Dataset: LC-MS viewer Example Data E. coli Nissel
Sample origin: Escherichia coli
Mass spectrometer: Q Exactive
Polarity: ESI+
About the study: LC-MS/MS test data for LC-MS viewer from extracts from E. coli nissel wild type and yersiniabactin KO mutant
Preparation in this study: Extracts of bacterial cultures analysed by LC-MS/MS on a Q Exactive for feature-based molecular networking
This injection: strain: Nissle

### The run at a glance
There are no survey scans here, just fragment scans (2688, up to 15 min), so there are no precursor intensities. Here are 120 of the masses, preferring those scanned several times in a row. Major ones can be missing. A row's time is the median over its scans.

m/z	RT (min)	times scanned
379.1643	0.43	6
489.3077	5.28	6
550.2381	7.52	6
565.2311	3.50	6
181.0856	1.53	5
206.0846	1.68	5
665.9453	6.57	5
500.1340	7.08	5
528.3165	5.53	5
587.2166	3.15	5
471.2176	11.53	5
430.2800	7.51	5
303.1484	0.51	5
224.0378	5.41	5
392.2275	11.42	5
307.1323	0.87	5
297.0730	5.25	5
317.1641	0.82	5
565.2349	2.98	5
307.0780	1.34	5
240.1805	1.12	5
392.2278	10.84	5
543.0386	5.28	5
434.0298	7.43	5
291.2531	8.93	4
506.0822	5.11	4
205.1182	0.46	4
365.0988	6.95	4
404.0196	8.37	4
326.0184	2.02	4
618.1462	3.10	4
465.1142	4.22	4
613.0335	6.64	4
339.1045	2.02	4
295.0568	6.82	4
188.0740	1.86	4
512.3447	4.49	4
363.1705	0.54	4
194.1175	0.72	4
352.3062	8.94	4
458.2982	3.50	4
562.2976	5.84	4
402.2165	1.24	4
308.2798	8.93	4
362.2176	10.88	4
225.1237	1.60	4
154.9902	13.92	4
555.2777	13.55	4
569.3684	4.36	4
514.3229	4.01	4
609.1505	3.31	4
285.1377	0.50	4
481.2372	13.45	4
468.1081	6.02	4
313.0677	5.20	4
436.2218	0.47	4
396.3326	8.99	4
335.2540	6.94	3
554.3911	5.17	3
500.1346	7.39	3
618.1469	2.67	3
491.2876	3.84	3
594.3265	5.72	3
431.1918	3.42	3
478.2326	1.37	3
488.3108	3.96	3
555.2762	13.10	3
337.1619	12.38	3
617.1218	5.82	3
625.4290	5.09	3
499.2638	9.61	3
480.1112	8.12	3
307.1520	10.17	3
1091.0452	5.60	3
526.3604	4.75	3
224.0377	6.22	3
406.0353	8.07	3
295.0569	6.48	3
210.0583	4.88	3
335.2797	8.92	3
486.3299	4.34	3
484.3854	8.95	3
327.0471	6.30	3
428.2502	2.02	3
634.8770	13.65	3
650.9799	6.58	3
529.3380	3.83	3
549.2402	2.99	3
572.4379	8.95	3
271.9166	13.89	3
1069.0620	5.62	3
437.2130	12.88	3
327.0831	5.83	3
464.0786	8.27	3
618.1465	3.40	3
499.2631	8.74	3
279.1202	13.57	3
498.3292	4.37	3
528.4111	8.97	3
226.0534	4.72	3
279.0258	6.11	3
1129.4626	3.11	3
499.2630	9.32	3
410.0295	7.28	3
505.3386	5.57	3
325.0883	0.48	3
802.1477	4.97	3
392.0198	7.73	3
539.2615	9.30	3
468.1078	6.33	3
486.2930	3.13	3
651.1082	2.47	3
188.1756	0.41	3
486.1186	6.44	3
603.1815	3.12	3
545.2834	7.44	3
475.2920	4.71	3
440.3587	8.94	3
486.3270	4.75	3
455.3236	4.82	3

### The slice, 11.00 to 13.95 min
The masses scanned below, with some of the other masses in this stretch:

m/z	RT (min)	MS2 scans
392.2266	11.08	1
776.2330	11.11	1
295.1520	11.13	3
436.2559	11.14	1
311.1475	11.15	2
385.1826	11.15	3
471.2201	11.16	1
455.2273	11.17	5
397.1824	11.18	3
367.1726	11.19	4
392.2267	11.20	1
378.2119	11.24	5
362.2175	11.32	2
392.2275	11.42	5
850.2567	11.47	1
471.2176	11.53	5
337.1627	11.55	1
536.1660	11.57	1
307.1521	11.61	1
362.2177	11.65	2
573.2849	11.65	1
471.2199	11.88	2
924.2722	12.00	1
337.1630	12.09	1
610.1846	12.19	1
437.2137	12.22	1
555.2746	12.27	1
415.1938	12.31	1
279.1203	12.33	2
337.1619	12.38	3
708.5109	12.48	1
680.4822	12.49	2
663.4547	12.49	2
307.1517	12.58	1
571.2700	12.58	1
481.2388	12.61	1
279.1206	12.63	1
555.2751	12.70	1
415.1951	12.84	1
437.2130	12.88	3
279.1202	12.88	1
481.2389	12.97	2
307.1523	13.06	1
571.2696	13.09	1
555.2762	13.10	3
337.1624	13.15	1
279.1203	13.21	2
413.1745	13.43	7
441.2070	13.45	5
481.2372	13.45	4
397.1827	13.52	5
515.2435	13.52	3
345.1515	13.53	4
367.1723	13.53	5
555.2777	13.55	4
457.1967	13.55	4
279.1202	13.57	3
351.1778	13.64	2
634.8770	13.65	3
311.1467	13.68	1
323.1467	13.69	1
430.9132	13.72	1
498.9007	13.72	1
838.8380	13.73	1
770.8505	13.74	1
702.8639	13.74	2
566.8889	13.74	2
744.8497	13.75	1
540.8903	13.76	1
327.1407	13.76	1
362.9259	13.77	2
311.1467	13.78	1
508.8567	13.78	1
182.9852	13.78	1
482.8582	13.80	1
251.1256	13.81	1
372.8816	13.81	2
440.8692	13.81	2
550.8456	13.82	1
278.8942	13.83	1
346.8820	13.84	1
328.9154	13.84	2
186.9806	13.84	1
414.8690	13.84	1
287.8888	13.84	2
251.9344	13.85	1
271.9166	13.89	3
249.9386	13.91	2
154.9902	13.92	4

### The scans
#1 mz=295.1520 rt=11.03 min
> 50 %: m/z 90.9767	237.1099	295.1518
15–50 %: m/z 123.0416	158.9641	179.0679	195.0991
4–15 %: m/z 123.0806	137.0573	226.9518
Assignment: Tentative composition C14H24NaO5+.
Annotated peaks: 295.1518 = C14H24NaO5+ (precursor); 237.1099 = C11H18NaO4+ (C3H6O lost); 195.0991 = C9H16NaO3+; 179.0679 = C8H12NaO3+; 137.0573 = C6H10NaO2+; 123.0806 = C8H11O+; 123.0416 = C5H8NaO2+

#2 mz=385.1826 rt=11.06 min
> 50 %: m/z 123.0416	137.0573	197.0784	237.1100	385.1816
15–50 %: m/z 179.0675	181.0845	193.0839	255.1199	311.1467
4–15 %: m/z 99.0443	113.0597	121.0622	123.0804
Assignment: Tentative composition C17H30NaO8+.
Annotated peaks: 385.1816 = C17H30NaO8+ (precursor); 311.1467 = C14H24NaO6+ (C3H6O2 lost); 255.1199 = C11H20NaO5+; 237.1100 = C11H18NaO4+; 197.0784 = C8H14NaO4+; 193.0839 = C9H14NaO3+; 181.0845 = C8H14NaO3+; 179.0675 = C8H12NaO3+; 137.0573 = C6H10NaO2+; 123.0804 = C8H11O+; 123.0416 = C5H8NaO2+; 121.0622 = C6H10NaO+; 113.0597 = C6H9O2+; 99.0443 = C5H7O2+

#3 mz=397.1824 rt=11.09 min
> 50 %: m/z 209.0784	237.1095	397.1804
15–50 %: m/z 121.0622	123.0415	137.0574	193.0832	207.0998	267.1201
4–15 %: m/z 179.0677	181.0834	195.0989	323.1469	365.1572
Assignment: Precursor loses CH4O to 365.1572. Tentative formulas, best first: C18H30NaO8+ 0.13.

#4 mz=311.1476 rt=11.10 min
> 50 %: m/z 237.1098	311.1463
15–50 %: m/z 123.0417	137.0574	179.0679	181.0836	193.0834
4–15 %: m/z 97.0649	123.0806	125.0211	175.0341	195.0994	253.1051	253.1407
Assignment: C14H24NaO6+; most likely C14H24O6 as [M+Na]+. No structure assigned.
Annotated peaks: 311.1463 = C14H24NaO6+ (precursor); 253.1407 = C12H22NaO4+ (C2H2O2 lost); 253.1051 = C11H18NaO5+ (C3H6O lost); 237.1098 = C11H18NaO4+ (C3H6O2 lost); 195.0994 = C9H16NaO3+; 193.0834 = C9H14NaO3+; 181.0836 = C8H14NaO3+; 179.0679 = C8H12NaO3+; 137.0574 = C6H10NaO2+; 125.0211 = C4H6NaO3+; 123.0806 = C8H11O+; 123.0417 = C5H8NaO2+; 97.0649 = C6H9O+

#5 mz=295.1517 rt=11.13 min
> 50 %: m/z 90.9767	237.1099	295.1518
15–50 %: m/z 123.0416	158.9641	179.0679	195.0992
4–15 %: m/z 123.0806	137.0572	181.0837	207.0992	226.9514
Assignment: Tentative composition C14H24NaO5+.
Annotated peaks: 295.1518 = C14H24NaO5+ (precursor); 237.1099 = C11H18NaO4+ (C3H6O lost); 207.0992 = C10H16NaO3+ (C4H8O2 lost); 195.0992 = C9H16NaO3+; 181.0837 = C8H14NaO3+; 179.0679 = C8H12NaO3+; 137.0572 = C6H10NaO2+; 123.0806 = C8H11O+; 123.0416 = C5H8NaO2+

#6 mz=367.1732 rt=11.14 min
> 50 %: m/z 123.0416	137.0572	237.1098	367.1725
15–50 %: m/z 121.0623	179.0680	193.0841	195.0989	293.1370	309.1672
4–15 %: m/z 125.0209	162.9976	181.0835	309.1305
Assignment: C17H28NaO7+; most likely C17H28O7 as [M+Na]+. No structure assigned.
Annotated peaks: 367.1725 = C17H28NaO7+ (precursor); 309.1672 = C15H26NaO5+ (C2H2O2 lost); 309.1305 = C14H22NaO6+ (C3H6O lost); 293.1370 = C14H22NaO5+ (C3H6O2 lost); 237.1098 = C11H18NaO4+; 195.0989 = C9H16NaO3+; 193.0841 = C9H14NaO3+; 181.0835 = C8H14NaO3+; 179.0680 = C8H12NaO3+; 137.0572 = C6H10NaO2+; 125.0209 = C4H6NaO3+; 123.0416 = C5H8NaO2+; 121.0623 = C6H10NaO+

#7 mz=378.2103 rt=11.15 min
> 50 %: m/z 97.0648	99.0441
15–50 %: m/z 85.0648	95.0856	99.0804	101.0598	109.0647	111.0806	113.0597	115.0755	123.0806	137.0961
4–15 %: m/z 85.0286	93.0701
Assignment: Tentative composition C17H32NO8+. A better scan would help confirm this.
Annotated peaks: 137.0961 = C9H13O+; 123.0806 = C8H11O+; 115.0755 = C6H11O2+; 113.0597 = C6H9O2+; 111.0806 = C7H11O+; 109.0647 = C7H9O+; 101.0598 = C5H9O2+; 99.0804 = C6H11O+; 99.0441 = C5H7O2+; 97.0648 = C6H9O+; 95.0856 = C7H11+; 93.0701 = C7H9+; 85.0648 = C5H9O+; 85.0286 = C4H5O2+

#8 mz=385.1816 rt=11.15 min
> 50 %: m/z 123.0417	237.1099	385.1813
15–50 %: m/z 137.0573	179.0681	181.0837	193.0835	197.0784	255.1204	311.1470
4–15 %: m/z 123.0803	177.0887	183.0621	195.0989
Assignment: Tentative composition C17H30NaO8+.
Annotated peaks: 385.1813 = C17H30NaO8+ (precursor); 311.1470 = C14H24NaO6+ (C3H6O2 lost); 255.1204 = C11H20NaO5+; 237.1099 = C11H18NaO4+; 197.0784 = C8H14NaO4+; 195.0989 = C9H16NaO3+; 193.0835 = C9H14NaO3+; 183.0621 = C7H12NaO4+; 181.0837 = C8H14NaO3+; 179.0681 = C8H12NaO3+; 177.0887 = C9H14NaO2+; 137.0573 = C6H10NaO2+; 123.0803 = C8H11O+; 123.0417 = C5H8NaO2+

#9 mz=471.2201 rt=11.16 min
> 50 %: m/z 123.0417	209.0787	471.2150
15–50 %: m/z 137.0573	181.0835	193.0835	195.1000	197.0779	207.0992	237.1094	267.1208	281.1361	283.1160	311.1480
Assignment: Tentative formulas, best first: C21H36NaO10+ 0.30.

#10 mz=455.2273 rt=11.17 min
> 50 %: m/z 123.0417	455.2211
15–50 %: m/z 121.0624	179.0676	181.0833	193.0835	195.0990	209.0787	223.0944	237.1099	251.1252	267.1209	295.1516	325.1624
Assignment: No confident match or formula.

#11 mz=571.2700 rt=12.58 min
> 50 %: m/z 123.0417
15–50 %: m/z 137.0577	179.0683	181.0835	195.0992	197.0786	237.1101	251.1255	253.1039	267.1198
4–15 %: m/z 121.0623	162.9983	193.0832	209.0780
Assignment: C26H44NaO12+; most likely C26H44O12 as [M+Na]+. No structure assigned.
Annotated peaks: 267.1198 = C12H20NaO5+; 253.1039 = C11H18NaO5+; 251.1255 = C12H20NaO4+; 237.1101 = C11H18NaO4+; 209.0780 = C9H14NaO4+; 197.0786 = C8H14NaO4+; 195.0992 = C9H16NaO3+; 193.0832 = C9H14NaO3+; 181.0835 = C8H14NaO3+; 179.0683 = C8H12NaO3+; 137.0577 = C6H10NaO2+; 123.0417 = C5H8NaO2+; 121.0623 = C6H10NaO+

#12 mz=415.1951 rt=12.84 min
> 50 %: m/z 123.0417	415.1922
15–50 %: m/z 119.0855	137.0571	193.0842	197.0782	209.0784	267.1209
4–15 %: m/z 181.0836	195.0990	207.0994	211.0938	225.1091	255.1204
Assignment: Tentative composition C18H32NaO9+. This ion alone may not settle the call.
Annotated peaks: 415.1922 = C18H32NaO9+ (precursor); 267.1209 = C12H20NaO5+; 255.1204 = C11H20NaO5+; 225.1091 = C10H18NaO4+; 211.0938 = C9H16NaO4+; 209.0784 = C9H14NaO4+; 207.0994 = C10H16NaO3+; 197.0782 = C8H14NaO4+; 195.0990 = C9H16NaO3+; 193.0842 = C9H14NaO3+; 181.0836 = C8H14NaO3+; 137.0571 = C6H10NaO2+; 123.0417 = C5H8NaO2+; 119.0855 = C9H11+

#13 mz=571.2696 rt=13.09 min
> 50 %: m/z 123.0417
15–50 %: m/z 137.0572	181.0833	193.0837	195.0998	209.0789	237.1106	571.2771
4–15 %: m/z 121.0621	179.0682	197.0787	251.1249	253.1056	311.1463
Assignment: C26H44NaO12+; most likely C26H44O12 as [M+Na]+. No structure assigned.
Annotated peaks: 571.2771 = C26H44NaO12+ (precursor); 311.1463 = C14H24NaO6+; 253.1056 = C11H18NaO5+; 251.1249 = C12H20NaO4+; 237.1106 = C11H18NaO4+; 209.0789 = C9H14NaO4+; 197.0787 = C8H14NaO4+; 195.0998 = C9H16NaO3+; 193.0837 = C9H14NaO3+; 181.0833 = C8H14NaO3+; 179.0682 = C8H12NaO3+; 137.0572 = C6H10NaO2+; 123.0417 = C5H8NaO2+; 121.0621 = C6H10NaO+

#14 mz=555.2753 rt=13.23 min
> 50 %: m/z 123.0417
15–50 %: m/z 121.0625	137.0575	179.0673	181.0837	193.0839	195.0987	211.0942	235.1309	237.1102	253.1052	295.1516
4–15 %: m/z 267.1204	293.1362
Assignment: Tentative formulas, best first: C26H44NaO11+ 0.10.

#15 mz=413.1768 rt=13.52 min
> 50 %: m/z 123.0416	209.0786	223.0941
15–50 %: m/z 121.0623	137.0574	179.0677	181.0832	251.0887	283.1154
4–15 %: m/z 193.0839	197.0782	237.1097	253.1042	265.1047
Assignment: C18H30NaO9+; most likely C18H30O9 as [M+Na]+. No structure assigned.
Annotated peaks: 283.1154 = C12H20NaO6+; 265.1047 = C12H18NaO5+; 253.1042 = C11H18NaO5+; 251.0887 = C11H16NaO5+; 237.1097 = C11H18NaO4+; 223.0941 = C10H16NaO4+; 209.0786 = C9H14NaO4+; 197.0782 = C8H14NaO4+; 193.0839 = C9H14NaO3+; 181.0832 = C8H14NaO3+; 179.0677 = C8H12NaO3+; 137.0574 = C6H10NaO2+; 123.0416 = C5H8NaO2+; 121.0623 = C6H10NaO+

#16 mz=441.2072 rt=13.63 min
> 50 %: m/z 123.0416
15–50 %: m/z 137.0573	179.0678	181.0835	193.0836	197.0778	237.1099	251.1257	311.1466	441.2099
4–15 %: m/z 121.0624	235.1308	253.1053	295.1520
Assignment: C20H34NaO9+; most likely C20H34O9 as [M+Na]+. No structure assigned.
Annotated peaks: 441.2099 = C20H34NaO9+ (precursor); 311.1466 = C14H24NaO6+; 295.1520 = C14H24NaO5+; 253.1053 = C11H18NaO5+; 251.1257 = C12H20NaO4+; 237.1099 = C11H18NaO4+; 235.1308 = C12H20NaO3+; 197.0778 = C8H14NaO4+; 193.0836 = C9H14NaO3+; 181.0835 = C8H14NaO3+; 179.0678 = C8H12NaO3+; 137.0573 = C6H10NaO2+; 123.0416 = C5H8NaO2+; 121.0624 = C6H10NaO+

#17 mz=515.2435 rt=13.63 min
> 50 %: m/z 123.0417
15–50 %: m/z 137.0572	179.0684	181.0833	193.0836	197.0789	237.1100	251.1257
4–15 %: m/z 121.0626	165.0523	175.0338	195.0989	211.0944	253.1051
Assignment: C23H40NaO11+; most likely C23H40O11 as [M+Na]+. No structure assigned.
Annotated peaks: 253.1051 = C11H18NaO5+; 251.1257 = C12H20NaO4+; 237.1100 = C11H18NaO4+; 211.0944 = C9H16NaO4+; 197.0789 = C8H14NaO4+; 195.0989 = C9H16NaO3+; 193.0836 = C9H14NaO3+; 181.0833 = C8H14NaO3+; 179.0684 = C8H12NaO3+; 165.0523 = C7H10NaO3+; 137.0572 = C6H10NaO2+; 123.0417 = C5H8NaO2+; 121.0626 = C6H10NaO+

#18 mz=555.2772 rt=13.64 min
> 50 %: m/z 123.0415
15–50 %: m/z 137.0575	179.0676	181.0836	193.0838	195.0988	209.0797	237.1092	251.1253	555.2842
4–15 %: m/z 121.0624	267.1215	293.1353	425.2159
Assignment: Tentative formulas, best first: C26H44NaO11+ 0.17.

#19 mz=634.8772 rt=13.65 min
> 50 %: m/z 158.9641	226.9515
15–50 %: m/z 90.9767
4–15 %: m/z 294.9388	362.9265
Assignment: Reads as salt cluster ion.

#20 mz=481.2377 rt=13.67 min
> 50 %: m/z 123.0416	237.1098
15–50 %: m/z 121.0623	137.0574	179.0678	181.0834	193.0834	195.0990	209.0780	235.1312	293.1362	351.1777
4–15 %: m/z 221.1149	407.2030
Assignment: C23H38NaO9+; most likely C23H38O9 as [M+Na]+. No structure assigned.
Annotated peaks: 407.2030 = C20H32NaO7+ (C3H6O2 lost); 351.1777 = C17H28NaO6+; 293.1362 = C14H22NaO5+; 237.1098 = C11H18NaO4+; 235.1312 = C12H20NaO3+; 221.1149 = C11H18NaO3+; 209.0780 = C9H14NaO4+; 195.0990 = C9H16NaO3+; 193.0834 = C9H14NaO3+; 181.0834 = C8H14NaO3+; 179.0678 = C8H12NaO3+; 137.0574 = C6H10NaO2+; 123.0416 = C5H8NaO2+; 121.0623 = C6H10NaO+

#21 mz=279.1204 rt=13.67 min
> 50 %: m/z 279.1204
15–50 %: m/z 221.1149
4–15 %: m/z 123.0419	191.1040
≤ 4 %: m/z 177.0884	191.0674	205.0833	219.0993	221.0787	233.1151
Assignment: C13H20NaO5+; most likely C13H20O5 as [M+Na]+. No structure assigned.
Annotated peaks: 279.1204 = C13H20NaO5+ (precursor); 233.1151 = C12H18NaO3+ (CH2O2 lost); 221.1149 = C11H18NaO3+ (C2H2O2 lost); 221.0787 = C10H14NaO4+ (C3H6O lost); 219.0993 = C11H16NaO3+ (C2H4O2 lost); 205.0833 = C10H14NaO3+ (C3H6O2 lost); 191.1040 = C10H16NaO2+ (C3H4O3 lost); 191.0674 = C9H12NaO3+ (C4H8O2 lost); 177.0884 = C9H14NaO2+; 123.0419 = C5H8NaO2+

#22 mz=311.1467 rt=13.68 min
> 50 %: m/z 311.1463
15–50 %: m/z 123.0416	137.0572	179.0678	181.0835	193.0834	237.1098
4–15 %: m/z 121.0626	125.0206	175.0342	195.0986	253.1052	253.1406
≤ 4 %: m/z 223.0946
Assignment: C14H24NaO6+; most likely C14H24O6 as [M+Na]+. No structure assigned.
Annotated peaks: 311.1463 = C14H24NaO6+ (precursor); 253.1406 = C12H22NaO4+ (C2H2O2 lost); 253.1052 = C11H18NaO5+ (C3H6O lost); 237.1098 = C11H18NaO4+ (C3H6O2 lost); 223.0946 = C10H16NaO4+ (C4H8O2 lost); 195.0986 = C9H16NaO3+; 193.0834 = C9H14NaO3+; 181.0835 = C8H14NaO3+; 179.0678 = C8H12NaO3+; 137.0572 = C6H10NaO2+; 125.0206 = C4H6NaO3+; 123.0416 = C5H8NaO2+; 121.0626 = C6H10NaO+

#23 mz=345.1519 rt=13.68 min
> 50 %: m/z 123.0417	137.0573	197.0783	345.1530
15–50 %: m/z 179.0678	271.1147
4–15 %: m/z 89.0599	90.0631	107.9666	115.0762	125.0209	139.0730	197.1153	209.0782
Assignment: C14H26NaO8+; most likely C14H26O8 as [M+Na]+. No structure assigned. A better scan would help confirm this.
Annotated peaks: 345.1530 = C14H26NaO8+ (precursor); 271.1147 = C11H20NaO6+ (C3H6O2 lost); 209.0782 = C9H14NaO4+; 197.1153 = C9H18NaO3+; 197.0783 = C8H14NaO4+; 179.0678 = C8H12NaO3+; 139.0730 = C6H12NaO2+; 137.0573 = C6H10NaO2+; 125.0209 = C4H6NaO3+; 123.0417 = C5H8NaO2+; 115.0762 = C6H11O2+; 89.0599 = C4H9O2+

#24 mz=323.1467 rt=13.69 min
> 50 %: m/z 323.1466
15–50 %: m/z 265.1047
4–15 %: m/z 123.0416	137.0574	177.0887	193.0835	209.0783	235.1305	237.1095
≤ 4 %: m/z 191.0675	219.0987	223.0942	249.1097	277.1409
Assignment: C15H24NaO6+; most likely C15H24O6 as [M+Na]+. No structure assigned.
Annotated peaks: 323.1466 = C15H24NaO6+ (precursor); 277.1409 = C14H22NaO4+ (CH2O2 lost); 265.1047 = C12H18NaO5+ (C3H6O lost); 249.1097 = C12H18NaO4+ (C3H6O2 lost); 237.1095 = C11H18NaO4+ (C4H6O2 lost); 235.1305 = C12H20NaO3+ (C3H4O3 lost); 223.0942 = C10H16NaO4+; 219.0987 = C11H16NaO3+; 209.0783 = C9H14NaO4+; 193.0835 = C9H14NaO3+; 191.0675 = C9H12NaO3+; 177.0887 = C9H14NaO2+; 137.0574 = C6H10NaO2+; 123.0416 = C5H8NaO2+

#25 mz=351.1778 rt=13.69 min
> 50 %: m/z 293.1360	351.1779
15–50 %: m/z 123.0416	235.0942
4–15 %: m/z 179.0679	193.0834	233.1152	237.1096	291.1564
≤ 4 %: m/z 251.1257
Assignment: C17H28NaO6+; most likely C17H28O6 as [M+Na]+. No structure assigned.
Annotated peaks: 351.1779 = C17H28NaO6+ (precursor); 293.1360 = C14H22NaO5+ (C3H6O lost); 291.1564 = C15H24NaO4+ (C2H4O2 lost); 251.1257 = C12H20NaO4+; 237.1096 = C11H18NaO4+; 235.0942 = C11H16NaO4+; 233.1152 = C12H18NaO3+; 193.0834 = C9H14NaO3+; 179.0679 = C8H12NaO3+; 123.0416 = C5H8NaO2+

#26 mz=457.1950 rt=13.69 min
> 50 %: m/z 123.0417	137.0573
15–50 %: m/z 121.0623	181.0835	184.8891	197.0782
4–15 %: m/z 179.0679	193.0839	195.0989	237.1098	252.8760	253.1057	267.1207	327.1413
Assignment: Tentative formulas, best first: C22H30N2NaO7+ 0.11.

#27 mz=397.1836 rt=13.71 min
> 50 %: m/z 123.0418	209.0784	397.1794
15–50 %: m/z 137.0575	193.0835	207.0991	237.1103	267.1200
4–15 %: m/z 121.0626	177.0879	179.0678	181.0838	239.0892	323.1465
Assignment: Tentative formulas, best first: C18H30NaO8+ 0.27.

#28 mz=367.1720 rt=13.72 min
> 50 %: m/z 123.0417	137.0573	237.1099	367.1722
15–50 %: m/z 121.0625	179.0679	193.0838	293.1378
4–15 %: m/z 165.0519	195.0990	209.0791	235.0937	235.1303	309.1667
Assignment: C17H28NaO7+; most likely C17H28O7 as [M+Na]+. No structure assigned.
Annotated peaks: 367.1722 = C17H28NaO7+ (precursor); 309.1667 = C15H26NaO5+ (C2H2O2 lost); 293.1378 = C16H21O5+; 237.1099 = C11H18NaO4+; 235.1303 = C12H20NaO3+; 235.0937 = C11H16NaO4+; 209.0791 = C9H14NaO4+; 195.0990 = C9H16NaO3+; 193.0838 = C9H14NaO3+; 179.0679 = C8H12NaO3+; 165.0519 = C7H10NaO3+; 137.0573 = C6H10NaO2+; 123.0417 = C5H8NaO2+; 121.0625 = C6H10NaO+

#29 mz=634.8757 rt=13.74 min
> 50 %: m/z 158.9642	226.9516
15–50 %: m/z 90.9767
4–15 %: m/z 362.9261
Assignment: Reads as salt cluster ion.

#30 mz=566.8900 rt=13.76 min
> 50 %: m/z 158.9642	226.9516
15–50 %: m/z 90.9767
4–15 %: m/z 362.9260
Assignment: Reads as salt cluster ion.

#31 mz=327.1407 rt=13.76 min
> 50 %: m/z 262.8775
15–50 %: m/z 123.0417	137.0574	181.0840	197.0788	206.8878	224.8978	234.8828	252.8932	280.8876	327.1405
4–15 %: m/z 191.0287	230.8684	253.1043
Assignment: Tentative composition C14H24NaO7+. A better scan would help confirm this. Much of the strong signal is not assigned to this ion.

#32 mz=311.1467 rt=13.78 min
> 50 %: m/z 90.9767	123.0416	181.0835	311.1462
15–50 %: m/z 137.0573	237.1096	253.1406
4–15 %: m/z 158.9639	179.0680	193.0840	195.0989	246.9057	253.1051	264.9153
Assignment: C14H24NaO6+; most likely C14H24O6 as [M+Na]+. No structure assigned.
Annotated peaks: 311.1462 = C14H24NaO6+ (precursor); 253.1406 = C12H22NaO4+ (C2H2O2 lost); 253.1051 = C11H18NaO5+ (C3H6O lost); 237.1096 = C11H18NaO4+ (C3H6O2 lost); 195.0989 = C9H16NaO3+; 193.0840 = C9H14NaO3+; 181.0835 = C8H14NaO3+; 179.0680 = C8H12NaO3+; 137.0573 = C6H10NaO2+; 123.0416 = C5H8NaO2+

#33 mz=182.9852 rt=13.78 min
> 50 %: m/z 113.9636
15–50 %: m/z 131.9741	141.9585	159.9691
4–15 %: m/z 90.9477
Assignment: Reads as inorganic or metal-containing ion.

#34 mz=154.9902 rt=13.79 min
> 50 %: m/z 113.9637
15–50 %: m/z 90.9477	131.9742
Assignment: Reads as inorganic or metal-containing ion.

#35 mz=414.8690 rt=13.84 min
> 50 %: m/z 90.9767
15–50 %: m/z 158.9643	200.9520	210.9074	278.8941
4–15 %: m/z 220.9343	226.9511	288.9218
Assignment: Reads as inorganic or metal-containing ion.

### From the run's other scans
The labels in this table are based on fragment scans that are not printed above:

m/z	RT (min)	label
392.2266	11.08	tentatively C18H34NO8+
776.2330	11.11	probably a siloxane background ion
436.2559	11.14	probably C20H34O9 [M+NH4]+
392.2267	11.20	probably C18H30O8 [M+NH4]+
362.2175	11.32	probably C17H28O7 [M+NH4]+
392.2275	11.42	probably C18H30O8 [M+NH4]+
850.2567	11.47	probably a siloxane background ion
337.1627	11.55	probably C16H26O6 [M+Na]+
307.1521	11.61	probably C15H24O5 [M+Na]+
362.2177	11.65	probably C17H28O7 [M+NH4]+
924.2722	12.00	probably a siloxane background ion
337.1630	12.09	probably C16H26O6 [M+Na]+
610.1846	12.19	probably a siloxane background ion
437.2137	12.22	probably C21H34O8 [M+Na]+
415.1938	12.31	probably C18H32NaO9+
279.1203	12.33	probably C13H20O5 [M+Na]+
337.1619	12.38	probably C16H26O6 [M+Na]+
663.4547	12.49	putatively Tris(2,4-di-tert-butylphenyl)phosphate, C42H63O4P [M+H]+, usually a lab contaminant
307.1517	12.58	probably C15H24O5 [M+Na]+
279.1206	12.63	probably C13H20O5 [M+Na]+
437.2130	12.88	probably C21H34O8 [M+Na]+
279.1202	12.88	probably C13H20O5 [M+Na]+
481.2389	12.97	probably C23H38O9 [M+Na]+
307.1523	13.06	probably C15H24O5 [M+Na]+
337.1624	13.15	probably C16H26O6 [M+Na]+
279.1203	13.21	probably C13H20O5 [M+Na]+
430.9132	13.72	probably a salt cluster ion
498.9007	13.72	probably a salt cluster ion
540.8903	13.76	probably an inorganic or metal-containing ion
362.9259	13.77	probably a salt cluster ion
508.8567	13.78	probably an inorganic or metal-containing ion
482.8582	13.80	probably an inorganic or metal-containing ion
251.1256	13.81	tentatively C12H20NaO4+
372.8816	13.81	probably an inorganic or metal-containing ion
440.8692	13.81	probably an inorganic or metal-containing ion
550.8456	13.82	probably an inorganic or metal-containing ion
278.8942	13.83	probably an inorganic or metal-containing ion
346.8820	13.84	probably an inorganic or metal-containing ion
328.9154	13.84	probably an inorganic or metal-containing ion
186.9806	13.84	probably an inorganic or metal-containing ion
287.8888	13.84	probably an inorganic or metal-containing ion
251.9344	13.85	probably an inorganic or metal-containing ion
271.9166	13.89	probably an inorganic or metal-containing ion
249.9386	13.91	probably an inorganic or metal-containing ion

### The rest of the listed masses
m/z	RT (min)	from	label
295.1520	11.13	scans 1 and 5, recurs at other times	tentatively C14H24NaO5+ (perhaps background, or a peak's tail)
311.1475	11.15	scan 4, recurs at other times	probably C14H24O6 [M+Na]+ (perhaps background, or a peak's tail)
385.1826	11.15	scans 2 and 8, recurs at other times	tentatively C17H30NaO8+ (perhaps background, or a peak's tail)
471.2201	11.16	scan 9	unlabelled
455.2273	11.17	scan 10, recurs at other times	unlabelled (perhaps background, or a peak's tail)
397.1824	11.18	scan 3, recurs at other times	unlabelled (perhaps background, or a peak's tail)
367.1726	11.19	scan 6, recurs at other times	probably C17H28O7 [M+Na]+ (perhaps background, or a peak's tail)
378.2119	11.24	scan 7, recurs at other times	tentatively C17H32NO8+ (perhaps background, or a peak's tail)
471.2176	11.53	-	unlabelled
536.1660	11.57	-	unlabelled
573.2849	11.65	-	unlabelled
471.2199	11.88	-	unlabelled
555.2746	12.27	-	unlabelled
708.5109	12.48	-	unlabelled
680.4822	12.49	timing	probably [M+NH4]+ of the molecule that gives 663.4547 (putatively Tris(2,4-di-tert-butylphenyl)phosphate), usually a lab contaminant
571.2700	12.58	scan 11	probably C26H44O12 [M+Na]+
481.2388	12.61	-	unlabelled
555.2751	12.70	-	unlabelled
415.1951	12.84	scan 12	tentatively C18H32NaO9+
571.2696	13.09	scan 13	probably C26H44O12 [M+Na]+
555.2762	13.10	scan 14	unlabelled
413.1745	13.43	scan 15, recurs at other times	probably C18H30O9 [M+Na]+ (perhaps background, or a peak's tail)
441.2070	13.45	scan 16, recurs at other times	probably C20H34O9 [M+Na]+ (perhaps background, or a peak's tail)
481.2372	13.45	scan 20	probably C23H38O9 [M+Na]+
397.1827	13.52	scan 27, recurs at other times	unlabelled (perhaps background, or a peak's tail)
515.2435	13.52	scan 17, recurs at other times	probably C23H40O11 [M+Na]+ (perhaps background, or a peak's tail)
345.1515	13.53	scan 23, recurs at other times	probably C14H26O8 [M+Na]+ (perhaps background, or a peak's tail)
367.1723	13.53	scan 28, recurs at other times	probably C17H28O7 [M+Na]+ (perhaps background, or a peak's tail)
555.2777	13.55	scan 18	unlabelled
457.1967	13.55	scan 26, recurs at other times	unlabelled (perhaps background, or a peak's tail)
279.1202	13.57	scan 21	probably C13H20O5 [M+Na]+
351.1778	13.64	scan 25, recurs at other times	probably C17H28O6 [M+Na]+ (perhaps background, or a peak's tail)
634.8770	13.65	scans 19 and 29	probably a salt cluster ion
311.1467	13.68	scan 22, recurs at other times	probably C14H24O6 [M+Na]+ (perhaps background, or a peak's tail)
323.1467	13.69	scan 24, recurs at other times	probably C15H24O6 [M+Na]+ (perhaps background, or a peak's tail)
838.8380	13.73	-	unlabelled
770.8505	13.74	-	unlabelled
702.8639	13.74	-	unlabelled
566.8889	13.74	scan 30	probably a salt cluster ion
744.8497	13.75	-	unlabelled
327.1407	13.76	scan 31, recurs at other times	tentatively C14H24NaO7+ (the spectrum may be mixed) (perhaps background, or a peak's tail)
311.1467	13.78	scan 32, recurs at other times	probably C14H24O6 [M+Na]+ (perhaps background, or a peak's tail)
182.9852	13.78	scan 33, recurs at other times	probably an inorganic or metal-containing ion (perhaps background, or a peak's tail)
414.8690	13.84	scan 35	probably an inorganic or metal-containing ion
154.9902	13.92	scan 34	probably an inorganic or metal-containing ion

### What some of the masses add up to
- At 12.49 min, 2 masses probably come from one molecule, putatively Tris(2,4-di-tert-butylphenyl)phosphate (C42H63O4P), usually a lab contaminant: 663.4547 [M+H]+ and 680.4822 [M+NH4]+.